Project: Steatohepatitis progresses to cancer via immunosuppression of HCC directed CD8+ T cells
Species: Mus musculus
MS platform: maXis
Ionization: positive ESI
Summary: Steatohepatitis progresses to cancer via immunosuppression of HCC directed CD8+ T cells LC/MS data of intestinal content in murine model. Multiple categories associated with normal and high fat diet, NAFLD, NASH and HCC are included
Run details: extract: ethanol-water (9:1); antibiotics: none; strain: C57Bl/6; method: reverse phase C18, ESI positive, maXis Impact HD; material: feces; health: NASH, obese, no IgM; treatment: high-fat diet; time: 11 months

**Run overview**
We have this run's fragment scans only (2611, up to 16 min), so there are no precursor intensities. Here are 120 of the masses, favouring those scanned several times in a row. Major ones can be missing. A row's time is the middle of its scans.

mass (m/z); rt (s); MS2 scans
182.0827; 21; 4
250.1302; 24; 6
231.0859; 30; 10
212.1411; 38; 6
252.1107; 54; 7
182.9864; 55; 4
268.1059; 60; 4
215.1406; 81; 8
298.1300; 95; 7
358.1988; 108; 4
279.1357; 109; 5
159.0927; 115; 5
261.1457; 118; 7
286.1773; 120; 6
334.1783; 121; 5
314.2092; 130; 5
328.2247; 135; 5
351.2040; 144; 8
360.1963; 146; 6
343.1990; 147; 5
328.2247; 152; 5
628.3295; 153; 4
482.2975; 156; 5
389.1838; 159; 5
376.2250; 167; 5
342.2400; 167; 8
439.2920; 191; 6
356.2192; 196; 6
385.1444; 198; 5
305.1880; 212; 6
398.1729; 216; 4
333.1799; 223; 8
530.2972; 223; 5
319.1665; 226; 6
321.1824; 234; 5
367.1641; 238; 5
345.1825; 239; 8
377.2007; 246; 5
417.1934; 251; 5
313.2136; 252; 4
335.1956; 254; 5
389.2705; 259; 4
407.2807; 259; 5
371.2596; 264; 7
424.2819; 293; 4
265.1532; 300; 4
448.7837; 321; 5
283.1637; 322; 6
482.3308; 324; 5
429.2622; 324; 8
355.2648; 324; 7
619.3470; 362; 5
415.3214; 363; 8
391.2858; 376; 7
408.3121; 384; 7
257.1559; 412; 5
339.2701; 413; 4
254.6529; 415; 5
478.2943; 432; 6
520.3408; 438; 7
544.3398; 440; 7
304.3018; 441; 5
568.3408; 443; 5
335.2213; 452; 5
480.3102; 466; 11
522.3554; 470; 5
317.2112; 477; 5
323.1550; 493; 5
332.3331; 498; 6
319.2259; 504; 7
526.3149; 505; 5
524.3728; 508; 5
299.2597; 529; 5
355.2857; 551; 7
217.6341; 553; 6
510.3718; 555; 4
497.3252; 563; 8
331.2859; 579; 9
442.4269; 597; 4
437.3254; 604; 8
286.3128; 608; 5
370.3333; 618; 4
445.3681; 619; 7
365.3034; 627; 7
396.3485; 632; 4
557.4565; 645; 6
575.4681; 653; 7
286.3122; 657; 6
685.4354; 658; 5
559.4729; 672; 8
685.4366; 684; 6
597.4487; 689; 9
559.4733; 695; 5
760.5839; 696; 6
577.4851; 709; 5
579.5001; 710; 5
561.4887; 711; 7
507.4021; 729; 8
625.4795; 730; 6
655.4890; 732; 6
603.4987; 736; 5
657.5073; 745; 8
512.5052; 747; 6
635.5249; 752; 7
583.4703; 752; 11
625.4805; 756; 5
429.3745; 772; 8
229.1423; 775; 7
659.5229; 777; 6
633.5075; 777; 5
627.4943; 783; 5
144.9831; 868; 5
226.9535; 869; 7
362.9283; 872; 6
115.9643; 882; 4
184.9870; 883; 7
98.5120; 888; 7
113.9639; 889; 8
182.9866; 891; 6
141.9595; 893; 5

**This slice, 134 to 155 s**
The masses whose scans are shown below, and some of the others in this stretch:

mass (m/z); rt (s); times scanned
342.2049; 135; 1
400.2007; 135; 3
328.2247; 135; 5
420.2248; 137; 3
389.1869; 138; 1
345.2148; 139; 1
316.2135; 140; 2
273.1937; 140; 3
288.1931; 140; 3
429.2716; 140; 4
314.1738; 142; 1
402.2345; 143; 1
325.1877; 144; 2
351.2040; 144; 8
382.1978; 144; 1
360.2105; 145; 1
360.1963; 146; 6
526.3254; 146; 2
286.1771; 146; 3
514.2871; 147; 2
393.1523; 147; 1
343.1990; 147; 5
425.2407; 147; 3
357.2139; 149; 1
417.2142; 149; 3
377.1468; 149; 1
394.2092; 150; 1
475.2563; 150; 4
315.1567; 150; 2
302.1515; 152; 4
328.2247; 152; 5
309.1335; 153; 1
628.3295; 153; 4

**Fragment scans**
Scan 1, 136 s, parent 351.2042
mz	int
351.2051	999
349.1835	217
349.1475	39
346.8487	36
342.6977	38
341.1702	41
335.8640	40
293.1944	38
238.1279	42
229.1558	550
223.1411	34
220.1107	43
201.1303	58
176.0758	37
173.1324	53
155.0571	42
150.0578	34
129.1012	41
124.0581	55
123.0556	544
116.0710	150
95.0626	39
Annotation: C17H27N4O4+; most likely C17H26N4O4 as [M+H]+. No structure assigned. (p = 0.89). Class: Carboxylic acids and derivatives. This scan alone may not settle the call.
Assigned peaks:
  m/z 351.2051 C17H27N4O4+ precursor
  m/z 229.1558 C11H21N2O3+
  m/z 223.1411 C7H19N4O4+
  m/z 201.1303 C14H17O+
  m/z 173.1324 C13H17+
  m/z 155.0571 C5H7N4O2+
  m/z 129.1012 C6H13N2O+
  m/z 123.0556 C6H7N2O+
  m/z 116.0710 C5H10NO2+

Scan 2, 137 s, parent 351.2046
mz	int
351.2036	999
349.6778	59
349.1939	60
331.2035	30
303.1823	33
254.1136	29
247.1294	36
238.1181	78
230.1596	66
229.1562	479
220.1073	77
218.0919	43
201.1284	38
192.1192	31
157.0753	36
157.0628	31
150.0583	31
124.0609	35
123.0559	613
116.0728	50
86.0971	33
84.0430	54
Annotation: C17H27N4O4+; most likely C17H26N4O4 as [M+H]+. No structure assigned. (p = 0.88).
Assigned peaks:
  m/z 351.2036 C17H27N4O4+ precursor
  m/z 303.1823 C16H23N4O2+
  m/z 254.1136 C11H16N3O4+
  m/z 238.1181 C11H16N3O3+
  m/z 229.1562 C11H21N2O3+
  m/z 220.1073 C11H14N3O2+
  m/z 218.0919 C11H12N3O2+
  m/z 201.1284 C14H17O+
  m/z 157.0753 C10H9N2+
  m/z 157.0628 C6H9N2O3+
  m/z 123.0559 C6H7N2O+
  m/z 116.0728 C5H10NO2+
  m/z 86.0971 C5H12N+

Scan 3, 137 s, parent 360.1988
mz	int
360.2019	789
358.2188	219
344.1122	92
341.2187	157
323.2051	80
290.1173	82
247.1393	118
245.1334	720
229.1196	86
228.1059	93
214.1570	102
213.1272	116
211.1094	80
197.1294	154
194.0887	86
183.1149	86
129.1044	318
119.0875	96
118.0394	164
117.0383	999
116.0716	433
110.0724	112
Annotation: Small ions: 129.1044 C6H13N2O+, 116.0716 C5H10NO2+.

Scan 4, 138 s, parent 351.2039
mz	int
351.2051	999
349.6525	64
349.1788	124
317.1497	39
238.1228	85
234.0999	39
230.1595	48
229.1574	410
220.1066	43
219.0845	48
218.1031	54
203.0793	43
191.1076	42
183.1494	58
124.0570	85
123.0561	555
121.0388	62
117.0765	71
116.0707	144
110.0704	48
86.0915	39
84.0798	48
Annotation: C17H27N4O4+; most likely C17H26N4O4 as [M+H]+. No structure assigned. (p = 0.89). Class: Carboxylic acids and derivatives. This scan alone may not settle the call.
Assigned peaks:
  m/z 351.2051 C17H27N4O4+ precursor
  m/z 238.1228 C16H16NO+
  m/z 220.1066 C11H14N3O2+
  m/z 203.0793 C6H11N4O4+
  m/z 191.1076 C12H15O2+
  m/z 183.1494 C10H19N2O+
  m/z 123.0561 C6H7N2O+
  m/z 121.0388 C6H5N2O+
  m/z 116.0707 C5H10NO2+
  m/z 110.0704 C5H8N3+
  m/z 84.0798 C5H10N+

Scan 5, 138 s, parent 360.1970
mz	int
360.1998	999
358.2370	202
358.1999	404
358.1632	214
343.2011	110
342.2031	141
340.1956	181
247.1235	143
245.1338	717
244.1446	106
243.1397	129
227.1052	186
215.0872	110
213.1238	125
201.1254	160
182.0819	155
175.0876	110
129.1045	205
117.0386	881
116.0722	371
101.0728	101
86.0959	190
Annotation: Small ions: 116.0722 C5H10NO2+, 101.0728 C4H9N2O+, 86.0959 C5H12N+. Possible markers: 86.0959 (leucine or isoleucine immonium).

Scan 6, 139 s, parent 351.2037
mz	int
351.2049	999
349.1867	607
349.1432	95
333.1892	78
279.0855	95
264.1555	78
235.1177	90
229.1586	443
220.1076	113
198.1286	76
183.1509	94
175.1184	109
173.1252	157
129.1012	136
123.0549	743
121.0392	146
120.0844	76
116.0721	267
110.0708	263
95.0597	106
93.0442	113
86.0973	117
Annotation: C17H27N4O4+; most likely C17H26N4O4 as [M+H]+. No structure assigned. This scan alone may not settle the call. (p = 0.74).
Assigned peaks:
  m/z 351.2049 C17H27N4O4+ precursor
  m/z 235.1177 C11H15N4O2+
  m/z 220.1076 C11H14N3O2+
  m/z 198.1286 C14H16N+
  m/z 183.1509 C10H19N2O+
  m/z 175.1184 C6H15N4O2+
  m/z 129.1012 C6H13N2O+
  m/z 123.0549 C6H7N2O+
  m/z 121.0392 C6H5N2O+
  m/z 116.0721 C5H10NO2+
  m/z 110.0708 C5H8N3+
  m/z 95.0597 C5H7N2+
  m/z 93.0442 C5H5N2+
  m/z 86.0973 C5H12N+

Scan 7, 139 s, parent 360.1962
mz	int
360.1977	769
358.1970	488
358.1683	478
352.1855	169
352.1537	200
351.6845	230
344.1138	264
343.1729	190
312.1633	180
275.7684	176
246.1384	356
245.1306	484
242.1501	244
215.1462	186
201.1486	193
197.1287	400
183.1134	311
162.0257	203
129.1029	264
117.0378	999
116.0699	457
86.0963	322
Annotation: Small ions: 116.0699 C5H10NO2+, 86.0963 C5H12N+. Possible markers: 86.0963 (leucine or isoleucine immonium).

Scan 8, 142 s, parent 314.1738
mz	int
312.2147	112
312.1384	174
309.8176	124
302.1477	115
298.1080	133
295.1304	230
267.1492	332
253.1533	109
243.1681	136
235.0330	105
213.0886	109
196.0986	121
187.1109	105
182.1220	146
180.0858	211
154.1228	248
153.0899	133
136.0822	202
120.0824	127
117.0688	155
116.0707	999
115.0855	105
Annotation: Small ions: 116.0707 C5H10NO2+, 115.0855 C5H11N2O+.

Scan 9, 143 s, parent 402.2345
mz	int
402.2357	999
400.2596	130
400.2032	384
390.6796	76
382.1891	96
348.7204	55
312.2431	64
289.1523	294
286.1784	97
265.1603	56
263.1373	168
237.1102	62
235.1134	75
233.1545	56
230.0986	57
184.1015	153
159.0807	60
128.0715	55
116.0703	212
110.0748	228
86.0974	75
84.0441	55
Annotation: Small ions: 116.0703 C5H10NO2+, 86.0974 C5H12N+. Possible markers: 86.0974 (leucine or isoleucine immonium).

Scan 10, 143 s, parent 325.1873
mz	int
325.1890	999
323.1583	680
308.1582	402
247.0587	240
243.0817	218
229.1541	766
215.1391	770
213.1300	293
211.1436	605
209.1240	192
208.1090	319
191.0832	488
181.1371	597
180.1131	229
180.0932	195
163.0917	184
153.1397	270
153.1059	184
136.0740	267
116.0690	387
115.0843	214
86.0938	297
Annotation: Ion formula probably C15H25N4O4+. Another ion of the same compound would help confirm this. (p = 0.52).
Assigned peaks:
  m/z 325.1890 C15H25N4O4+ precursor
  m/z 229.1541 C11H21N2O3+
  m/z 215.1391 C10H19N2O3+
  m/z 211.1436 C11H19N2O2+
  m/z 209.1240 C6H17N4O4+
  m/z 208.1090 C10H14N3O2+
  m/z 191.0832 C10H11N2O2+
  m/z 180.1131 C9H14N3O+
  m/z 153.1397 C9H17N2+

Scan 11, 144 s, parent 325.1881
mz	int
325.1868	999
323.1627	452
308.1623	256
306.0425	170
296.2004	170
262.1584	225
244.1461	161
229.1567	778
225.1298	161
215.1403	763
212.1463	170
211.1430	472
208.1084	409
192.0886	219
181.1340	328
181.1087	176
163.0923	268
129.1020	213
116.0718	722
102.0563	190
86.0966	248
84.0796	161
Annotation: Ion formula probably C15H25N4O4+. Another ion of the same compound would help confirm this. (p = 0.54).
Assigned peaks:
  m/z 325.1868 C15H25N4O4+ precursor
  m/z 308.1623 C15H22N3O4+
  m/z 262.1584 C14H20N3O2+
  m/z 244.1461 C14H18N3O+
  m/z 229.1567 C11H21N2O3+
  m/z 215.1403 C10H19N2O3+
  m/z 208.1084 C10H14N3O2+
  m/z 181.1340 C10H17N2O+
  m/z 181.1087 C8H13N4O+
  m/z 129.1020 C6H13N2O+
  m/z 116.0718 C5H10NO2+
  m/z 102.0563 C4H8NO2+
  m/z 86.0966 C5H12N+
  m/z 84.0796 C5H10N+

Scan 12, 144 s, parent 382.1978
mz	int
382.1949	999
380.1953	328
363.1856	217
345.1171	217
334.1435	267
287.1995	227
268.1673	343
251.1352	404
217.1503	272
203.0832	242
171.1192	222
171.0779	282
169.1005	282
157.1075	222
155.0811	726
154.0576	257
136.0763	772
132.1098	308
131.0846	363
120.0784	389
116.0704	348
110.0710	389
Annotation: Ion formula probably C16H29N3NaO6+. Another ion of the same compound would help confirm this. (p = 0.63).
Assigned peaks:
  m/z 382.1949 C16H29N3NaO6+ precursor
  m/z 287.1995 C14H27N2O4+
  m/z 268.1673 C13H22N3O3+
  m/z 251.1352 C11H20N2NaO3+
  m/z 171.1192 C13H15+
  m/z 154.0576 C4H9N3NaO2+
  m/z 136.0763 C8H10NO+
  m/z 116.0704 C5H10NO2+

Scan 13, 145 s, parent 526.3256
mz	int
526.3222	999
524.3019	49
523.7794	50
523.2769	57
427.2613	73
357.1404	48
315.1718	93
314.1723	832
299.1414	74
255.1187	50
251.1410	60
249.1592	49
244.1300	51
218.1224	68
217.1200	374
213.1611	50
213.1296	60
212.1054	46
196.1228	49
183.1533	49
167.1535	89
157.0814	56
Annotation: C25H44N5O7+; most likely C25H43N5O7 as [M+H]+. No structure assigned. (p = 0.85). Class: Polypeptides. This scan alone may not settle the call.
Assigned peaks:
  m/z 526.3222 C25H44N5O7+ precursor
  m/z 357.1404 C14H21N4O7+
  m/z 314.1723 C14H24N3O5+
  m/z 251.1410 C13H19N2O3+
  m/z 244.1300 C10H18N3O4+
  m/z 217.1200 C9H17N2O4+
  m/z 213.1611 C11H21N2O2+
  m/z 213.1296 C15H17O+
  m/z 167.1535 C10H19N2+
Ranked candidates for C25H43N5O7 [M+H]+:
  CCC(C)C(NC(=O)C(N)C(C)C)C(=O)N1CCCC1C(=O)N1CCCC1C(=O)NC(C(=O)O)C(C)O (in silico), p=8%
  CC(C)CC(NC(=O)C(N)C(C)C)C(=O)N1CCCC1C(=O)N1CCCC1C(=O)NC(C(=O)O)C(C)O (in silico), p=6%
  not listed, p=86%

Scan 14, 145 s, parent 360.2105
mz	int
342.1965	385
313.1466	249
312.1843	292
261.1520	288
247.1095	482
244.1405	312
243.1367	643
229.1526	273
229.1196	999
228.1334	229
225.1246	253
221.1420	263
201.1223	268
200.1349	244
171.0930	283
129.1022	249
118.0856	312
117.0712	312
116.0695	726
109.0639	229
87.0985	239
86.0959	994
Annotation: C16H30N3O6+; most likely C16H29N3O6 as [M+H]+. No structure assigned. This scan alone may not settle the call. (p = 0.84).
Assigned peaks:
  m/z 247.1095 C13H15N2O3+
  m/z 243.1367 C11H19N2O4+
  m/z 229.1196 C10H17N2O4+
  m/z 228.1334 C10H18N3O3+
  m/z 225.1246 C11H17N2O3+
  m/z 201.1223 C9H17N2O3+
  m/z 171.0930 C11H11N2+
  m/z 129.1022 C6H13N2O+
  m/z 118.0856 C5H12NO2+
  m/z 116.0695 C5H10NO2+
  m/z 86.0959 C5H12N+

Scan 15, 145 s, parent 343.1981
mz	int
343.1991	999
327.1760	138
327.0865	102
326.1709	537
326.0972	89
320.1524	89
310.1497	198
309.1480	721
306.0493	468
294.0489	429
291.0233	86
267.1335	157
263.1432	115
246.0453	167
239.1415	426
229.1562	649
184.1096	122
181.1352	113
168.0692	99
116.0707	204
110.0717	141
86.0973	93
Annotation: C15H27N4O5+; most likely C15H26N4O5 as [M+H]+. No structure assigned.

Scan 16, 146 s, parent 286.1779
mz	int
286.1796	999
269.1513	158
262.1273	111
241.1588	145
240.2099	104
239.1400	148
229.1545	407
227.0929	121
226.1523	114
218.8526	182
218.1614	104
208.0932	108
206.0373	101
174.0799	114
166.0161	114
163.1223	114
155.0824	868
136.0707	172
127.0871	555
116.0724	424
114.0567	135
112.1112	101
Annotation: C13H24N3O4+; most likely C13H23N3O4 as [M+H]+. No structure assigned. This scan alone may not settle the call. (p = 0.78).
Assigned peaks:
  m/z 286.1796 C13H24N3O4+ precursor
  m/z 269.1513 C13H21N2O4+
  m/z 239.1400 C12H19N2O3+
  m/z 229.1545 C11H21N2O3+
  m/z 163.1223 C10H15N2+
  m/z 155.0824 C7H11N2O2+
  m/z 136.0707 C3H10N3O3+
  m/z 127.0871 C6H11N2O+
  m/z 116.0724 C5H10NO2+
  m/z 114.0567 C5H8NO2+
  m/z 112.1112 C7H14N+

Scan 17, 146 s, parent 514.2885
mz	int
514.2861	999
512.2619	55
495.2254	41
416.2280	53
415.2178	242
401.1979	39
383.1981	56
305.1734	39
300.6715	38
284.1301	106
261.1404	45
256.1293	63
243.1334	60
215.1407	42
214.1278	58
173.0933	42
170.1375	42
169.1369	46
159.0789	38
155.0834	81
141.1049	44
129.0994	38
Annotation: C23H40N5O8+; most likely C23H39N5O8 as [M+H]+. No structure assigned. This scan alone may not settle the call. (p = 0.89).
Assigned peaks:
  m/z 514.2861 C23H40N5O8+ precursor
  m/z 415.2178 C18H31N4O7+
  m/z 261.1404 C18H17N2+
  m/z 256.1293 C11H18N3O4+
  m/z 215.1407 C10H19N2O3+
  m/z 173.0933 C7H13N2O3+
  m/z 155.0834 C7H11N2O2+

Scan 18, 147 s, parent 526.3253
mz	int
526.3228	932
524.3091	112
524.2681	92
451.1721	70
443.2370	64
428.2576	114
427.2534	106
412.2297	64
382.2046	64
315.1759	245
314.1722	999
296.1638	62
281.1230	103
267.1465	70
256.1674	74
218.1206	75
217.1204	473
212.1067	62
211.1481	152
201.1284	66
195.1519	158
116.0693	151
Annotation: C25H44N5O7+; most likely C25H43N5O7 as [M+H]+. No structure assigned. (p = 0.88). Class: Polypeptides. This scan alone may not settle the call.
Assigned peaks:
  m/z 526.3228 C25H44N5O7+ precursor
  m/z 428.2576 C24H34N3O4+
  m/z 427.2534 C20H35N4O6+
  m/z 382.2046 C23H28NO4+
  m/z 314.1722 C14H24N3O5+
  m/z 296.1638 C14H22N3O4+
  m/z 256.1674 C12H22N3O3+
  m/z 218.1206 C13H16NO2+
  m/z 217.1204 C9H17N2O4+
  m/z 212.1067 C14H14NO+
  m/z 211.1481 C16H19+
  m/z 201.1284 C14H17O+
  m/z 195.1519 C11H19N2O+
Ranked candidates for C25H43N5O7 [M+H]+:
  CCC(C)C(NC(=O)C(N)C(C)C)C(=O)N1CCCC1C(=O)N1CCCC1C(=O)NC(C(=O)O)C(C)O (in silico), p=8%
  CC(C)CC(NC(=O)C(N)C(C)C)C(=O)N1CCCC1C(=O)N1CCCC1C(=O)NC(C(=O)O)C(C)O (in silico), p=6%
  not listed, p=86%

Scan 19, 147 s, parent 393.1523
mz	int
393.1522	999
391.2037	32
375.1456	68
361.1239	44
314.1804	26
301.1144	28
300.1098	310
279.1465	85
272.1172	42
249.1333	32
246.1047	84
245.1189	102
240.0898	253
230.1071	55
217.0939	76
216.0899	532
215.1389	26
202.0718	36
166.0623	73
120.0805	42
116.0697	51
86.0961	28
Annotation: Tentatively COC(=O)NC(C(=O)OC)C(O)Cc1c(C)nc2n(C)c3nc[nH]c3c(=O)n12 (C16H20N6O6, [M+H]+). This scan alone may not settle the call. (p = 0.60).
Assigned peaks:
  m/z 393.1522 C16H21N6O6+ precursor
  m/z 375.1456 C16H19N6O5+
  m/z 361.1239 C15H17N6O5+
  m/z 300.1098 C14H14N5O3+
  m/z 279.1465 C13H19N4O3+
  m/z 272.1172 C13H14N5O2+
  m/z 166.0623 C7H8N3O2+
  m/z 120.0805 C8H10N+
  m/z 86.0961 C5H12N+
Ranked candidates for C16H20N6O6 [M+H]+:
  COC(=O)NC(C(=O)OC)C(O)Cc1c(C)nc2n(C)c3nc[nH]c3c(=O)n12, p=60%
  not listed, p=40%

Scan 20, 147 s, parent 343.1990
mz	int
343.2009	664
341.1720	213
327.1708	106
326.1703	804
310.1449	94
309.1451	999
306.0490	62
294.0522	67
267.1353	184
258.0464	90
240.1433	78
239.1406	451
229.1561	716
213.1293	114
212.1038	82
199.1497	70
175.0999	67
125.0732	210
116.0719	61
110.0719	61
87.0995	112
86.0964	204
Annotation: C15H27N4O5+; most likely C15H26N4O5 as [M+H]+. No structure assigned. (p = 0.95).
Assigned peaks:
  m/z 343.2009 C15H27N4O5+ precursor
  m/z 326.1703 C15H24N3O5+
  m/z 267.1353 C13H19N2O4+
  m/z 239.1406 C12H19N2O3+
  m/z 229.1561 C11H21N2O3+
  m/z 212.1038 C9H14N3O3+
  m/z 125.0732 C6H9N2O+
  m/z 116.0719 C5H10NO2+
  m/z 110.0719 C5H8N3+
  m/z 86.0964 C5H12N+

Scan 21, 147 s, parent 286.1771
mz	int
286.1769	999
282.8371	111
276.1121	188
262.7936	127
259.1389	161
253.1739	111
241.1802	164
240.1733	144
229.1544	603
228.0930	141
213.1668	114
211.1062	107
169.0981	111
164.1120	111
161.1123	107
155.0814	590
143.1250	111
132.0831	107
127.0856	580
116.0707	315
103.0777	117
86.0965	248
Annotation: Ion formula probably C13H24N3O4+. (p = 0.65).
Assigned peaks:
  m/z 286.1769 C13H24N3O4+ precursor
  m/z 240.1733 C12H22N3O2+
  m/z 229.1544 C11H21N2O3+
  m/z 211.1062 C10H15N2O3+
  m/z 169.0981 C8H13N2O2+
  m/z 155.0814 C7H11N2O2+
  m/z 127.0856 C6H11N2O+
  m/z 116.0707 C5H10NO2+
  m/z 86.0965 C5H12N+
Ranked candidates for C13H23N3O4 [M+H]+:
  Gly-Pro-Leu, CC(C)CC(NC(=O)C1CCCN1C(=O)CN)C(=O)O, p=14%
  CC(C)CC(N)C(=O)NCC(=O)N1CCCC1C(=O)O, p=7%
  Gly-Pro-Ile, CCC(C)C(NC(=O)C1CCCN1C(=O)CN)C(=O)O, p=5%
  not listed, p=74%

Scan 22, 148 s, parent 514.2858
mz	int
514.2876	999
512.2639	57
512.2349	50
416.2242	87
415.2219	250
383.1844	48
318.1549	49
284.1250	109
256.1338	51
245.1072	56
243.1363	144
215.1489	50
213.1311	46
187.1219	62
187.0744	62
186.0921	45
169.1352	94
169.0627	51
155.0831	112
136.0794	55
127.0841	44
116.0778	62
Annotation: C23H40N5O8+; most likely C23H39N5O8 as [M+H]+. No structure assigned. This scan alone may not settle the call. (p = 0.87).
Assigned peaks:
  m/z 514.2876 C23H40N5O8+ precursor
  m/z 415.2219 C18H31N4O7+
  m/z 383.1844 C18H27N2O7+
  m/z 318.1549 C14H24NO7+
  m/z 284.1250 C12H18N3O5+
  m/z 256.1338 C16H18NO2+
  m/z 245.1072 C17H13N2+
  m/z 215.1489 C9H19N4O2+
  m/z 187.1219 C12H15N2+
  m/z 186.0921 C12H12NO+
  m/z 169.1352 C9H17N2O+
  m/z 169.0627 C7H9N2O3+
  m/z 155.0831 C7H11N2O2+

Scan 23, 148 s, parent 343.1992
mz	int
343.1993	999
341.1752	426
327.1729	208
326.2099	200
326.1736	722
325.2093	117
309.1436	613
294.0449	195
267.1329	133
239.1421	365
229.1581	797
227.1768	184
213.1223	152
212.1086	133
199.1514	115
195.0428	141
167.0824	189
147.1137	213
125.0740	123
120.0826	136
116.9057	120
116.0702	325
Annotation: C15H27N4O5+; most likely C15H26N4O5 as [M+H]+. No structure assigned. This scan alone may not settle the call. (p = 0.89).
Assigned peaks:
  m/z 343.1993 C15H27N4O5+ precursor
  m/z 326.1736 C15H24N3O5+
  m/z 267.1329 C13H19N2O4+
  m/z 239.1421 C12H19N2O3+
  m/z 227.1768 C12H23N2O2+
  m/z 212.1086 C14H14NO+
  m/z 167.0824 C8H11N2O2+
  m/z 147.1137 C6H15N2O2+
  m/z 120.0826 C8H10N+
  m/z 116.0702 C5H10NO2+

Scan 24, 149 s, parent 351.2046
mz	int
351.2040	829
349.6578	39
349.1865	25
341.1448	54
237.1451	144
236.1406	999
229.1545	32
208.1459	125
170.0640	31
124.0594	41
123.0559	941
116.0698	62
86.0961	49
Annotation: Ion formula probably C17H27N4O4+. (p = 0.54).
Assigned peaks:
  m/z 351.2040 C17H27N4O4+ precursor
  m/z 236.1406 C12H18N3O2+
  m/z 208.1459 C11H18N3O+
  m/z 123.0559 C6H7N2O+
  m/z 86.0961 C5H12N+

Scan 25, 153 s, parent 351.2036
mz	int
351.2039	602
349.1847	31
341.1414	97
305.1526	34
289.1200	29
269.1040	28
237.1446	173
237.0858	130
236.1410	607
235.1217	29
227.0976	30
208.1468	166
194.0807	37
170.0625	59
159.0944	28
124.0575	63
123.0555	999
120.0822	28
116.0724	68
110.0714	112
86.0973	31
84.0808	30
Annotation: Ion formula probably C17H27N4O4+. (p = 0.54).
Assigned peaks:
  m/z 351.2039 C17H27N4O4+ precursor
  m/z 237.0858 C11H13N2O4+
  m/z 236.1410 C12H18N3O2+
  m/z 170.0625 C11H8NO+
  m/z 123.0555 C6H7N2O+
  m/z 116.0724 C5H10NO2+
  m/z 110.0714 C5H8N3+

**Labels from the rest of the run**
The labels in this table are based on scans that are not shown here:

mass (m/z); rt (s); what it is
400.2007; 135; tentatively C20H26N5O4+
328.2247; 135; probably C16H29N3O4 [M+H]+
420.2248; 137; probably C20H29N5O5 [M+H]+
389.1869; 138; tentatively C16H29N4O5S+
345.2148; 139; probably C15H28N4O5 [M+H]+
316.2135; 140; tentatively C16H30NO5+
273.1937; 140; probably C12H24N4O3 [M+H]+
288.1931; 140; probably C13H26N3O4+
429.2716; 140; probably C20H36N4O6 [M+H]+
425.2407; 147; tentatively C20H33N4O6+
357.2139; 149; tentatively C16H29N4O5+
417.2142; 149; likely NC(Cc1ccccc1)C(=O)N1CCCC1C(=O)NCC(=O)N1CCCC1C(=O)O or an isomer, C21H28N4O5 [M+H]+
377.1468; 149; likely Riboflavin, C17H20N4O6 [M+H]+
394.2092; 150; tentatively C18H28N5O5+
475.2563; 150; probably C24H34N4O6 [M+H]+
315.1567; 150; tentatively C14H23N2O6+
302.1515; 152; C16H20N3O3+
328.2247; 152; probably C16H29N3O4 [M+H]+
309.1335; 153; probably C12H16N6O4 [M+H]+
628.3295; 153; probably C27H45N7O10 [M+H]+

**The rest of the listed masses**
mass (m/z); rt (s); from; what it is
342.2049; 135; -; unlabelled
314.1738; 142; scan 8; unlabelled
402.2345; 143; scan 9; unlabelled
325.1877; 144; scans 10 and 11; tentatively C15H25N4O4+
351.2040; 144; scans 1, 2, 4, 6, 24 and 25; probably C17H26N4O4 [M+H]+
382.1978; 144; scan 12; tentatively C16H29N3NaO6+
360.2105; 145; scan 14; probably C16H29N3O6 [M+H]+
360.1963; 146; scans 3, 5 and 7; unlabelled
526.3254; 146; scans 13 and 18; probably C25H43N5O7 [M+H]+
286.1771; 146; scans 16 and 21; probably C13H23N3O4 [M+H]+
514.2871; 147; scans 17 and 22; probably C23H39N5O8 [M+H]+
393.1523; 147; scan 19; tentatively COC(=O)NC(C(=O)OC)C(O)Cc1c(C)nc2n(C)c3nc[nH]c3c(=O)n12, C16H20N6O6 [M+H]+
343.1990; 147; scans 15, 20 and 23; probably C15H26N4O5 [M+H]+